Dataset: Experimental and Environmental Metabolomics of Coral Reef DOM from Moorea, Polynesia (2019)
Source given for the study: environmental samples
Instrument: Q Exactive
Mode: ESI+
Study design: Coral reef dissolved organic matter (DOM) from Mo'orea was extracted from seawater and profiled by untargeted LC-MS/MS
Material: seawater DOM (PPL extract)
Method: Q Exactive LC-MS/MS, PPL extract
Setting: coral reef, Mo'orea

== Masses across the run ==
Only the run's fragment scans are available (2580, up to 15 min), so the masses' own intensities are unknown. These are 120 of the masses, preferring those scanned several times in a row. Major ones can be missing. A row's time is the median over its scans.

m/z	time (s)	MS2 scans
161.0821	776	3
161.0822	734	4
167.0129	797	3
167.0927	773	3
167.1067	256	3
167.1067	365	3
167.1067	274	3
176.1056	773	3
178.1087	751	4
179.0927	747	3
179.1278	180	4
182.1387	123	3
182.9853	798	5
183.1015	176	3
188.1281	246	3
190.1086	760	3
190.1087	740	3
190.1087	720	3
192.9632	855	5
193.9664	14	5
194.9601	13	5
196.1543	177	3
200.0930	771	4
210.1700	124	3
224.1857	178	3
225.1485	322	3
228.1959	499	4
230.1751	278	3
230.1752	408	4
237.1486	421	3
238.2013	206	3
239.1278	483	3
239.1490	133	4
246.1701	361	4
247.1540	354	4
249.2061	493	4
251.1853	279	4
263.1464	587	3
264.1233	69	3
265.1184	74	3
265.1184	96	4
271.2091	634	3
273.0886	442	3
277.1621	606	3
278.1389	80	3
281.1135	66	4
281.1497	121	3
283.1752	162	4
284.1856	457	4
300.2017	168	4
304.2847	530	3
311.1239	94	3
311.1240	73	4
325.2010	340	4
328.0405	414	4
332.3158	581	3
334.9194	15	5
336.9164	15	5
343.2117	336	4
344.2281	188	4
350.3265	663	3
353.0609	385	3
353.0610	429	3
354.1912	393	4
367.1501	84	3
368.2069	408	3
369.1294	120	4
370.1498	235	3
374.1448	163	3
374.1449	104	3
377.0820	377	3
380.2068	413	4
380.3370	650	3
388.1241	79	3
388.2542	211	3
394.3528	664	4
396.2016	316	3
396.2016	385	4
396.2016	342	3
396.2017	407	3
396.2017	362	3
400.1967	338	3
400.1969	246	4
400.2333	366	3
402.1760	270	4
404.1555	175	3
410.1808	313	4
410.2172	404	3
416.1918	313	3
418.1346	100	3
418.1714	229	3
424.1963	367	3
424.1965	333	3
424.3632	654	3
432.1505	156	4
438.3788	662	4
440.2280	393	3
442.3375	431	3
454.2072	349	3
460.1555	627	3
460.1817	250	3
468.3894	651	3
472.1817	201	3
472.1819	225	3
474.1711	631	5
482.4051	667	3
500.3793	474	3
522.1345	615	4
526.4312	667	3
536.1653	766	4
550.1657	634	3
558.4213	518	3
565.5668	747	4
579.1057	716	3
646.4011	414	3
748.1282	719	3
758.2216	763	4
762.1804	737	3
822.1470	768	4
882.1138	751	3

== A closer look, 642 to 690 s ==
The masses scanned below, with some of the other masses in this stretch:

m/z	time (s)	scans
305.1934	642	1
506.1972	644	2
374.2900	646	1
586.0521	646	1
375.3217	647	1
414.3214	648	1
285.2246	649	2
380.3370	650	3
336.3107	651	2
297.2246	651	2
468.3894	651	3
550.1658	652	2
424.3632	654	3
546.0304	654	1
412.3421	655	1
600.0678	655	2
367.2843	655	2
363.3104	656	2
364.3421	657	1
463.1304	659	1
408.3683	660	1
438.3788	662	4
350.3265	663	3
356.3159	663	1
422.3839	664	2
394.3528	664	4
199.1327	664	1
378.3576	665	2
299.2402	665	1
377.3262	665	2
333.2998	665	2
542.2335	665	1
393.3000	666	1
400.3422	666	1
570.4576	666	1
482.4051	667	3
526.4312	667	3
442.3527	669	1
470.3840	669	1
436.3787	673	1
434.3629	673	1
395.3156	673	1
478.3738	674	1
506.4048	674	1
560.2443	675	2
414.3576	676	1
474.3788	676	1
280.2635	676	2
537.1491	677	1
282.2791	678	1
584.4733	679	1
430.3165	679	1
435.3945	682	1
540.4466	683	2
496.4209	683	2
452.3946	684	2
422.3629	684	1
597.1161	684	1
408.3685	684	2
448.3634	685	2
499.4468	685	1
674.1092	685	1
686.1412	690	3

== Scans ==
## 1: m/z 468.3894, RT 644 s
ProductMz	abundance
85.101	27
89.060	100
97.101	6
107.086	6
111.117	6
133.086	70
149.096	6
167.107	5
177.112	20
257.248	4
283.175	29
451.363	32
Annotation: Ion C24H54NO7+, likely [M+NH4]+ of C24H50O7; structure open. Likely class: Organooxygen compounds.
Structure candidates for C24H50O7 [M+NH4]+, most likely first: Hexaethylene glycol monododecyl ether, CCCCCCCCCCCCOCCOCCOCCOCCOCCOCCO: 0.38; CCCCCCCCCCC(C)OCCOCCOCCOCCOCCOCCO (in silico): 0.05; none of these: 0.57
Annotated peaks: 85.101 C6H13+; 97.101 C7H13+; 107.086 C8H11+; 111.117 C8H15+; 149.096 C10H13O+; 167.107 C10H15O2+; 257.248 C16H33O2+; 283.175 C12H27O7+; 451.363 C24H51O7+ (loss of NH3)

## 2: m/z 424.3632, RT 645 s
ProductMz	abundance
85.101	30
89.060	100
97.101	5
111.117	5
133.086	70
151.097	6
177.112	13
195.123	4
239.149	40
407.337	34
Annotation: Likely Laureth-5, CCCCCCCCCCCCOCCOCCOCCOCCOCCO or a close isomer (C22H46O6, [M+NH4]+). Likely class: Organooxygen compounds.
Annotated peaks: 85.101 C6H13+; 97.101 C7H13+; 111.117 C8H15+; 151.097 C6H15O4+; 195.123 C8H19O5+; 239.149 C10H23O6+; 407.337 C22H47O6+ (loss of NH3)

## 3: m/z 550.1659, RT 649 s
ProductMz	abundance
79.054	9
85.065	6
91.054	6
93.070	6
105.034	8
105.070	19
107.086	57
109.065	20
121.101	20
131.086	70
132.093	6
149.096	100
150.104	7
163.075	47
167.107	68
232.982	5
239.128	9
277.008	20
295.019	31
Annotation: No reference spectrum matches. Candidate ion formulas, none certain: C20H34NNaO13P+, score 0.20. Small ions: 149.096 C10H13O+, 131.086 C10H11+, 121.101 C9H13+, 109.065 C7H9O+, 107.086 C8H11+, 105.070 C8H9+, 93.070 C7H9+, 91.054 C7H7+, 85.065 C5H9O+, 79.054 C6H7+.

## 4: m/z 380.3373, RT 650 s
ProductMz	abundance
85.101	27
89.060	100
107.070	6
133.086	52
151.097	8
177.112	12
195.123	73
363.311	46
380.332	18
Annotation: Likely 3,6,9,12-Tetraoxatetracosan-1-ol, CCCCCCCCCCCCOCCOCCOCCOCCO or a close isomer (C20H42O5, [M+NH4]+). Likely class: Organooxygen compounds.
Annotated peaks: 85.101 C6H13+; 107.070 C4H11O3+; 151.097 C6H15O4+; 195.123 C8H19O5+; 363.311 C20H43O5+ (loss of NH3)

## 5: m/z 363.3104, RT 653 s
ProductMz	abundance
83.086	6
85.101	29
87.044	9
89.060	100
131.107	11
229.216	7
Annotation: Ion formula C20H43O5+; adduct and structure open. Likely class: Organooxygen compounds.
Annotated peaks: 83.086 C6H11+; 85.101 C6H13+; 87.044 C4H7O2+; 131.107 C7H15O2+; 229.216 C14H29O2+

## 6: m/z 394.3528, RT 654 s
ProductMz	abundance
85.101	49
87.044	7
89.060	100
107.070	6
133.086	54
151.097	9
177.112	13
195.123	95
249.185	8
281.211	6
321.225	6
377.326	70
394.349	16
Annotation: Ion C21H48NO5+, likely [M+NH4]+ of C21H44O5; structure open. Likely class: Organooxygen compounds.
Structure candidates for C21H44O5 [M+NH4]+, most likely first: 2-[2-[2-(2-tridecoxyethoxy)ethoxy]ethoxy]ethanol, CCCCCCCCCCCCCOCCOCCOCCOCCO: 0.13; 2-[2-[2-(2-tridecan-7-yloxyethoxy)ethoxy]ethoxy]ethanol, CCCCCCC(CCCCCC)OCCOCCOCCOCCO: 0.06; CCCCCCCCCCCC(C)OCCOCCOCCOCCO (in silico): 0.04; none of these: 0.77
Annotated peaks: 85.101 C6H13+; 87.044 C4H7O2+; 107.070 C4H11O3+; 151.097 C6H15O4+; 195.123 C8H19O5+; 377.326 C21H45O5+ (loss of NH3); 394.349 precursor

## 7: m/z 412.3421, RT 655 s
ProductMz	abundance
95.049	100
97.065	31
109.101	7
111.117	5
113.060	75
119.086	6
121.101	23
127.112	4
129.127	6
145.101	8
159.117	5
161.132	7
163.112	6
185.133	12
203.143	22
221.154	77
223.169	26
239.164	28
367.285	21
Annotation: Ion formula C24H46NO4+; adduct and structure open.
Annotated peaks: 95.049 C6H7O+; 97.065 C6H9O+; 109.101 C8H13+; 111.117 C8H15+; 113.060 C6H9O2+; 119.086 C9H11+; 121.101 C9H13+; 127.112 C8H15O+; 129.127 C8H17O+; 145.101 C11H13+; 159.117 C12H15+; 161.132 C12H17+; 163.112 C11H15O+; 185.133 C14H17+; 203.143 C14H19O+; 221.154 C14H21O2+; 223.169 C14H23O2+; 239.164 C14H23O3+; 367.285 C22H39O4+ (loss of C2H7N)

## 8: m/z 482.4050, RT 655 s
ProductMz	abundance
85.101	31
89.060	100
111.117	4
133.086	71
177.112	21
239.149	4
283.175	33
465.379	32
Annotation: Ion C25H56NO7+, likely [M+NH4]+ of C25H52O7; structure open. Likely class: Organooxygen compounds.
Annotated peaks: 85.101 C6H13+; 111.117 C8H15+; 239.149 C10H23O6+; 283.175 C12H27O7+; 465.379 C25H53O7+ (loss of NH3)

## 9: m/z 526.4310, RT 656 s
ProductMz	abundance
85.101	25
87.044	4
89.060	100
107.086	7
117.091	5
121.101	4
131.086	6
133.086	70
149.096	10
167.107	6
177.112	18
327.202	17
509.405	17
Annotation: Ion C27H60NO8+, likely [M+NH4]+ of C27H56O8; structure open. Likely class: Organooxygen compounds.
Structure candidates for C27H56O8 [M+NH4]+, most likely first: CCCCCCCCCCCCCOCCOCCOCCOCCOCCOCCOCCO: 0.19; CCCCCCCCCCCC(C)OCCOCCOCCOCCOCCOCCOCCO (in silico): 0.10; none of these: 0.71
Annotated peaks: 85.101 C6H13+; 87.044 C4H7O2+; 107.086 C8H11+; 117.091 C6H13O2+; 121.101 C9H13+; 131.086 C10H11+; 149.096 C10H13O+; 167.107 C10H15O2+; 327.202 C14H31O8+; 509.405 C27H57O8+ (loss of NH3)

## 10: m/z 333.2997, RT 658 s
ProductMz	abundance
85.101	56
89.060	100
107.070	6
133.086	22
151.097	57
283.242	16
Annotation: Ion formula C19H41O4+; adduct and structure open. Likely class: Organooxygen compounds. May be an in-source fragment.
Annotated peaks: 85.101 C6H13+; 107.070 C4H11O3+; 151.097 C6H15O4+

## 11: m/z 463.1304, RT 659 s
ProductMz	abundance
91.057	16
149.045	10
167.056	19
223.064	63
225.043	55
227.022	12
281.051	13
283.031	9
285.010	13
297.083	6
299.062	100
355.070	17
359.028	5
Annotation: C23H25F3N2O5S, [M+H-2H2O]+, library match (level 2). SMILES c1cc(OC(F)(F)F)ccc1N1CC(C)N(S(=O)(=O)c2cccc3c2CC(C(=O)O)C3)C(C)C1.
Annotated peaks: 91.057 C4H11S+; 299.062 C16H9F2N2O2+; 355.070 C19H10F3N2O2+

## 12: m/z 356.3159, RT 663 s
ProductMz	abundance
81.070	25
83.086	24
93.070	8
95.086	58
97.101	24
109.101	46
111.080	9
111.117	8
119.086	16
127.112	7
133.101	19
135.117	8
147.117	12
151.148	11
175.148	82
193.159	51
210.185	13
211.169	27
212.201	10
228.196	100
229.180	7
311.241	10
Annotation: Ion formula C21H42NO3+; adduct and structure open.
Annotated peaks: 81.070 C6H9+; 83.086 C6H11+; 93.070 C7H9+; 95.086 C7H11+; 97.101 C7H13+; 109.101 C8H13+; 111.080 C7H11O+; 111.117 C8H15+; 119.086 C9H11+; 127.112 C8H15O+; 133.101 C10H13+; 135.117 C10H15+; 147.117 C11H15+; 151.148 C11H19+; 175.148 C13H19+; 193.159 C13H21O+; 210.185 C13H24NO+; 211.169 C13H23O2+; 212.201 C13H26NO+; 228.196 C13H26NO2+; 229.180 C13H25O3+

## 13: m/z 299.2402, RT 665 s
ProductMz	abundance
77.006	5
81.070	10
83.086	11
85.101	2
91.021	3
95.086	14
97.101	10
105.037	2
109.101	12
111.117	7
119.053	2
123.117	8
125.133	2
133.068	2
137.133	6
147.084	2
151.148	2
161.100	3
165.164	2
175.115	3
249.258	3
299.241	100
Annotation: Ion C18H35OS+, likely [M+H]+ of C18H34OS; structure open.
Annotated peaks: 77.006 C2H5OS+; 81.070 C6H9+; 83.086 C6H11+; 85.101 C6H13+; 91.021 C3H7OS+; 95.086 C7H11+; 97.101 C7H13+; 105.037 C4H9OS+; 109.101 C8H13+; 111.117 C8H15+; 119.053 C5H11OS+; 123.117 C9H15+; 125.133 C9H17+; 133.068 C6H13OS+; 137.133 C10H17+; 147.084 C7H15OS+; 151.148 C11H19+; 161.100 C8H17OS+; 165.164 C12H21+; 175.115 C9H19OS+; 249.258 C18H33+ (loss of H2OS); 299.241 precursor

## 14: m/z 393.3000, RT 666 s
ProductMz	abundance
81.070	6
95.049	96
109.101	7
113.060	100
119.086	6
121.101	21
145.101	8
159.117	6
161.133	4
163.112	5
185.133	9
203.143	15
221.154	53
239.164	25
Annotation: Ion formula C24H41O4+; adduct and structure open.
Annotated peaks: 81.070 C6H9+; 95.049 C6H7O+; 109.101 C8H13+; 113.060 C6H9O2+; 119.086 C9H11+; 121.101 C9H13+; 145.101 C11H13+; 159.117 C12H15+; 161.133 C12H17+; 163.112 C11H15O+; 185.133 C14H17+; 203.143 C14H19O+; 221.154 C14H21O2+; 239.164 C14H23O3+

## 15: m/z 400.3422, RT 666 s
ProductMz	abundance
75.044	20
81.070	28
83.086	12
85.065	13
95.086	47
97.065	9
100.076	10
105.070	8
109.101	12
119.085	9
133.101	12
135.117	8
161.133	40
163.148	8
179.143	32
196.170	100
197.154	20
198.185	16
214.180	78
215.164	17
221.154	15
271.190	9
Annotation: Ion formula C23H46NO4+; adduct and structure open.
Annotated peaks: 75.044 C3H7O2+; 81.070 C6H9+; 83.086 C6H11+; 85.065 C5H9O+; 95.086 C7H11+; 97.065 C6H9O+; 100.076 C5H10NO+; 105.070 C8H9+; 109.101 C8H13+; 119.085 C9H11+; 133.101 C10H13+; 135.117 C10H15+; 161.133 C12H17+; 163.148 C12H19+; 179.143 C12H19O+; 196.170 C12H22NO+; 197.154 C12H21O2+; 198.185 C12H24NO+; 214.180 C12H24NO2+; 215.164 C12H23O3+; 271.190 C15H27O4+

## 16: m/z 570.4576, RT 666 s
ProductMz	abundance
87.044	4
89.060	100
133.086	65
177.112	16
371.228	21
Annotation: Ion C29H64NO9+, likely [M+NH4]+ of C29H60O9; structure open. Likely class: Organooxygen compounds.
Structure candidates for C29H60O9 [M+NH4]+, most likely first: CCCCCCCCCCCC(C)OCCOCCOCCOCCOCCOCCOCCOCCO: 0.26; CCCCCCCCCCCCCOCCOCCOCCOCCOCCOCCOCCOCCO: 0.14; CCCCCCCCCCC(CC)OCCOCCOCCOCCOCCOCCOCCOCCO (in silico): 0.04; CCCCCCC(CCCCCC)OCCOCCOCCOCCOCCOCCOCCOCCO (in silico): 0.03; none of these: 0.53
Annotated peaks: 87.044 C4H7O2+; 89.060 C4H9O2+; 133.086 C6H13O3+; 177.112 C8H17O4+; 371.228 C16H35O9+

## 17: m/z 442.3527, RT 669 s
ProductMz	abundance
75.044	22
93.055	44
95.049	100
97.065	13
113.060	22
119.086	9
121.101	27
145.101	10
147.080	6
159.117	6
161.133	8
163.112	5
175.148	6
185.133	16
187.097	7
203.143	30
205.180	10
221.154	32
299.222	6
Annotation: Ion C25H48NO5+, likely [M+NH4]+ of C25H44O5; structure open.
Annotated peaks: 75.044 C3H7O2+; 93.055 C3H9O3+; 95.049 C6H7O+; 97.065 C6H9O+; 113.060 C6H9O2+; 119.086 C9H11+; 121.101 C9H13+; 145.101 C11H13+; 147.080 C10H11O+; 159.117 C12H15+; 161.133 C12H17+; 163.112 C11H15O+; 175.148 C13H19+; 185.133 C14H17+; 187.097 C9H15O4+; 203.143 C14H19O+; 205.180 C11H25O3+; 221.154 C14H21O2+; 299.222 C17H31O4+

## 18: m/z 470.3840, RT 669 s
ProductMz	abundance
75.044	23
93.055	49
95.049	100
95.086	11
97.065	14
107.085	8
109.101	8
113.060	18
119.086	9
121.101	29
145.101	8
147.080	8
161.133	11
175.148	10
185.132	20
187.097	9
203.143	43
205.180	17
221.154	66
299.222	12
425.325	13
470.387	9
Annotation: Ion formula C27H52NO5+; adduct and structure open.
Annotated peaks: 75.044 C3H7O2+; 93.055 C3H9O3+; 95.049 C6H7O+; 95.086 C7H11+; 97.065 C6H9O+; 107.085 C8H11+; 109.101 C8H13+; 113.060 C6H9O2+; 119.086 C9H11+; 121.101 C9H13+; 145.101 C11H13+; 147.080 C10H11O+; 161.133 C12H17+; 175.148 C13H19+; 185.132 C14H17+; 187.097 C9H15O4+; 203.143 C14H19O+; 205.180 C11H25O3+; 221.154 C14H21O2+; 299.222 C17H31O4+; 425.325 C25H45O5+ (loss of C2H7N); 470.387 precursor

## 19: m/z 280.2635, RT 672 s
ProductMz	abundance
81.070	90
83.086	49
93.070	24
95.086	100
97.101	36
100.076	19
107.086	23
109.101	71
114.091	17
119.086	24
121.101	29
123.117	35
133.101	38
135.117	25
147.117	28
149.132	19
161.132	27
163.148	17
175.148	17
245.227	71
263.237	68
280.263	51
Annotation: Ion formula C18H34NO+; adduct and structure open. Likely class: Fatty Acyls.
Annotated peaks: 81.070 C6H9+; 83.086 C6H11+; 93.070 C7H9+; 95.086 C7H11+; 97.101 C7H13+; 100.076 C5H10NO+; 107.086 C8H11+; 109.101 C8H13+; 114.091 C6H12NO+; 119.086 C9H11+; 121.101 C9H13+; 123.117 C9H15+; 133.101 C10H13+; 135.117 C10H15+; 147.117 C11H15+; 149.132 C11H17+; 163.148 C12H19+; 245.227 C18H29+ (loss of H2O + NH3); 263.237 C18H31O+ (loss of NH3); 280.263 precursor

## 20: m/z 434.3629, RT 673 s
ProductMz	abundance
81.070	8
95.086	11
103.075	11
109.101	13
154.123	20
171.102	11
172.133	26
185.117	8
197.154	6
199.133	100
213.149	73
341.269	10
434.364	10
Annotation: Ion formula C27H48NO3+; adduct and structure open.
Annotated peaks: 81.070 C6H9+; 95.086 C7H11+; 103.075 C5H11O2+; 109.101 C8H13+; 154.123 C9H16NO+; 171.102 C9H15O3+; 172.133 C9H18NO2+; 185.117 C10H17O3+; 197.154 C12H21O2+; 199.133 C11H19O3+; 213.149 C12H21O3+; 434.364 precursor

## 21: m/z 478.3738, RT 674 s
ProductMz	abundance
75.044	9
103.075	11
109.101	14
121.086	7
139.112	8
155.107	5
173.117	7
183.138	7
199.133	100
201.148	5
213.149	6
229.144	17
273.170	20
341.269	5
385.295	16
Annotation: Ion C25H52NO7+, likely [M+NH4]+ of C25H48O7; structure open.
Annotated peaks: 75.044 C3H7O2+; 103.075 C5H11O2+; 109.101 C8H13+; 121.086 C5H13O3+; 139.112 C9H15O+; 155.107 C9H15O2+; 173.117 C9H17O3+; 183.138 C11H19O2+; 199.133 C11H19O3+; 201.148 C11H21O3+; 213.149 C12H21O3+; 229.144 C12H21O4+; 385.295 C22H41O5+

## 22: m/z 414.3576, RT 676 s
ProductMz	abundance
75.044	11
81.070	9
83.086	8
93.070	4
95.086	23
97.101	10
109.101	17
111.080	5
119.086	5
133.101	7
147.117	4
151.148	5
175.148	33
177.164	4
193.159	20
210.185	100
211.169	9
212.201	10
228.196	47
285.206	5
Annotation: Best ion formula, uncertain: C24H48NO4+.
Annotated peaks: 75.044 C3H7O2+; 81.070 C6H9+; 83.086 C6H11+; 93.070 C7H9+; 95.086 C7H11+; 97.101 C7H13+; 109.101 C8H13+; 111.080 C7H11O+; 119.086 C9H11+; 133.101 C10H13+; 147.117 C11H15+; 151.148 C11H19+; 175.148 C13H19+; 177.164 C13H21+; 193.159 C13H21O+; 210.185 C13H24NO+; 211.169 C13H23O2+; 212.201 C13H26NO+; 228.196 C13H26NO2+; 285.206 C16H29O4+

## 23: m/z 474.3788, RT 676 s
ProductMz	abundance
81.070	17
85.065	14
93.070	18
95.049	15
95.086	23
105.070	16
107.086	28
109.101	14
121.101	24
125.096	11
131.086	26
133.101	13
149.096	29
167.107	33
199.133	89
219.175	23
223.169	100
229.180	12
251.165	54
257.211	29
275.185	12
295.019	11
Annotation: Best ion formula, uncertain: C26H52NO6+. Another ion of the same compound would help confirm this.
Annotated peaks: 81.070 C6H9+; 85.065 C5H9O+; 93.070 C7H9+; 95.049 C6H7O+; 95.086 C7H11+; 105.070 C8H9+; 107.086 C8H11+; 109.101 C8H13+; 121.101 C9H13+; 125.096 C8H13O+; 131.086 C10H11+; 133.101 C10H13+; 149.096 C10H13O+; 167.107 C10H15O2+; 199.133 C11H19O3+; 219.175 C15H23O+; 223.169 C14H23O2+; 229.180 C13H25O3+; 251.165 C15H23O3+; 257.211 C15H29O3+; 275.185 C14H27O5+

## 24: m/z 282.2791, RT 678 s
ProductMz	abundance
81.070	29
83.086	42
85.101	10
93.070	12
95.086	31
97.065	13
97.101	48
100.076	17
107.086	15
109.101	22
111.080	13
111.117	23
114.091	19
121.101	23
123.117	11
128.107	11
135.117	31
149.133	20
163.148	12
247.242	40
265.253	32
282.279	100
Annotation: [M+H]+ of FA 18:1 amide, C18H35NO; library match, given at the level the spectrum supports. The chain is known only by its carbons and double bonds. (fatty acid amide).
Annotated peaks: 81.070 C6H9+; 83.086 C6H11+; 85.101 C6H13+; 93.070 C7H9+; 95.086 C7H11+; 97.065 C6H9O+; 97.101 C7H13+; 100.076 C5H10NO+; 107.086 C8H11+; 109.101 C8H13+; 111.080 C7H11O+; 111.117 C8H15+; 114.091 C6H12NO+; 121.101 C9H13+; 123.117 C9H15+; 128.107 C7H14NO+; 135.117 C10H15+; 149.133 C11H17+; 247.242 C18H31+ (loss of H2O + NH3); 265.253 C18H33O+ (loss of NH3); 282.279 precursor

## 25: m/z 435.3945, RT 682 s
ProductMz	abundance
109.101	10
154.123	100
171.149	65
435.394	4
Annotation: Ion formula C27H51N2O2+; adduct and structure open.
Annotated peaks: 109.101 C8H13+; 154.123 C9H16NO+; 171.149 C9H19N2O+; 435.394 precursor

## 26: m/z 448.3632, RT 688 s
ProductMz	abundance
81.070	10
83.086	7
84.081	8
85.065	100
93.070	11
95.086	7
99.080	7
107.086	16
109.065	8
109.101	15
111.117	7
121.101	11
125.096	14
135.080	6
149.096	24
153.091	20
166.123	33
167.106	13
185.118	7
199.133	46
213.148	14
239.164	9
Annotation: Best ion formula, uncertain: C24H50NO6+.
Annotated peaks: 81.070 C6H9+; 83.086 C6H11+; 85.065 C5H9O+; 93.070 C7H9+; 95.086 C7H11+; 99.080 C6H11O+; 107.086 C8H11+; 109.065 C7H9O+; 109.101 C8H13+; 111.117 C8H15+; 121.101 C9H13+; 125.096 C8H13O+; 135.080 C9H11O+; 149.096 C10H13O+; 153.091 C9H13O2+; 166.123 C10H16NO+; 167.106 C10H15O2+; 185.118 C10H17O3+; 199.133 C11H19O3+; 213.148 C12H21O3+; 239.164 C14H23O3+

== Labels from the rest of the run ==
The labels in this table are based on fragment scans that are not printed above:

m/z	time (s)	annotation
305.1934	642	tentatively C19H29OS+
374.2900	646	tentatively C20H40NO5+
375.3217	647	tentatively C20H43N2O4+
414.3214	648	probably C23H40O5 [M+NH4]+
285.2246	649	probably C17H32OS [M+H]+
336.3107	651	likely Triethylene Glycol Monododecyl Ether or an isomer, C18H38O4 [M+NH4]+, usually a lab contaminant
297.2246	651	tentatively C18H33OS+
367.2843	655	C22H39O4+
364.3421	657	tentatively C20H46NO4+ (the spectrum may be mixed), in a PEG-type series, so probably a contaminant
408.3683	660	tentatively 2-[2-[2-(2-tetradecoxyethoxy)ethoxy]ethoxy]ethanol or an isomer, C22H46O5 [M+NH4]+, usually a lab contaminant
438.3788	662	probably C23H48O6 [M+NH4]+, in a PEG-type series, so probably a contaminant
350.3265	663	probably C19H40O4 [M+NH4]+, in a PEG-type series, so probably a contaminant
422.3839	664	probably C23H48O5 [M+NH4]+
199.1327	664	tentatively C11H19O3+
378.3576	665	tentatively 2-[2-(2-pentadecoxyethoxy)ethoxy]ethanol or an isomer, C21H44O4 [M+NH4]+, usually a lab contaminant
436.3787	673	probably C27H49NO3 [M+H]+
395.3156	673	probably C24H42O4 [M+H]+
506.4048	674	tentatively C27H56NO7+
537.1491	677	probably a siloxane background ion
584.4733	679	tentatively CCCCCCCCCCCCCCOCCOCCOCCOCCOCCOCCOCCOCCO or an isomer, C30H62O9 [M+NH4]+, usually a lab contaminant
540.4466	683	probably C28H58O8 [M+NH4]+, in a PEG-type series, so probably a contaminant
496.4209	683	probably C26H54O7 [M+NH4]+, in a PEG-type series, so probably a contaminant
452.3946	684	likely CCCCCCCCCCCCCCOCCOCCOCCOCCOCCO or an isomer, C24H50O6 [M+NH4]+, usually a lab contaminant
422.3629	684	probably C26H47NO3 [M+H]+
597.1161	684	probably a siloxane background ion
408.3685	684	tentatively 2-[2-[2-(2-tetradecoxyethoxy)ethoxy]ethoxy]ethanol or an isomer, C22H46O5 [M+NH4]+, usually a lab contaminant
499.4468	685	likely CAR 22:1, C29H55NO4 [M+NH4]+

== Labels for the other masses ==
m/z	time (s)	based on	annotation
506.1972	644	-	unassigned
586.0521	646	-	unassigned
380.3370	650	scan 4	likely 3,6,9,12-Tetraoxatetracosan-1-ol or an isomer, C20H42O5 [M+NH4]+, usually a lab contaminant
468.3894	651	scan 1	probably C24H50O7 [M+NH4]+
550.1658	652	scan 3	unassigned
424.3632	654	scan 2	likely Laureth-5 or an isomer, C22H46O6 [M+NH4]+, usually a lab contaminant
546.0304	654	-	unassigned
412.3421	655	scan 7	C24H46NO4+
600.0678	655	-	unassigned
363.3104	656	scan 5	C20H43O5+
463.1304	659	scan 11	putatively CC1CN(c2ccc(OC(F)(F)F)cc2)CC(C)N1S(=O)(=O)c1cccc2c1CC(C(=O)O)C2, C23H25F3N2O5S [M+H-2H2O]+
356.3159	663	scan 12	C21H42NO3+
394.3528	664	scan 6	probably C21H44O5 [M+NH4]+, in a PEG-type series, so probably a contaminant
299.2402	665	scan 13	probably C18H34OS [M+H]+
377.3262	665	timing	probably [M+H]+ of the molecule that gives 394.3528 (C21H44O5), in a PEG-type series, so probably a contaminant
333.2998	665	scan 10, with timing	probably [M+H]+ of the molecule that gives 350.3265 (C19H40O4), in a PEG-type series, so probably a contaminant
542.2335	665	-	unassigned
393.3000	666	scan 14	C24H41O4+
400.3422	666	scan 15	C23H46NO4+
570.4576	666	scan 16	probably C29H60O9 [M+NH4]+, in a PEG-type series, so probably a contaminant
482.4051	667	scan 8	probably C25H52O7 [M+NH4]+, in a PEG-type series, so probably a contaminant
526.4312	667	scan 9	probably C27H56O8 [M+NH4]+, in a PEG-type series, so probably a contaminant
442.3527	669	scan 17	probably C25H44O5 [M+NH4]+
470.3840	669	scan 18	C27H52NO5+
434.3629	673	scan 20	C27H48NO3+
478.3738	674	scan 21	probably C25H48O7 [M+NH4]+
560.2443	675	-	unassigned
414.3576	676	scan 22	tentatively C24H48NO4+
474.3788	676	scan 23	tentatively C26H52NO6+
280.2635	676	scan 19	C18H34NO+
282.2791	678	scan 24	putatively FA 18:1 amide, C18H35NO [M+H]+, usually a lab contaminant
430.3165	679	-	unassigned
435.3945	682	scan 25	C27H51N2O2+
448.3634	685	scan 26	tentatively C24H50NO6+
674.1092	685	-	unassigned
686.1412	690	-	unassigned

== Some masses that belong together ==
- At 663 s, 2 masses probably come from one molecule, C19H40O4, in a PEG-type series, so probably a contaminant: 350.3265 [M+NH4]+ and 333.2998 [M+H]+.
- At 664 s, 2 masses probably come from one molecule, C21H44O5, in a PEG-type series, so probably a contaminant: 394.3528 [M+NH4]+ and 377.3262 [M+H]+.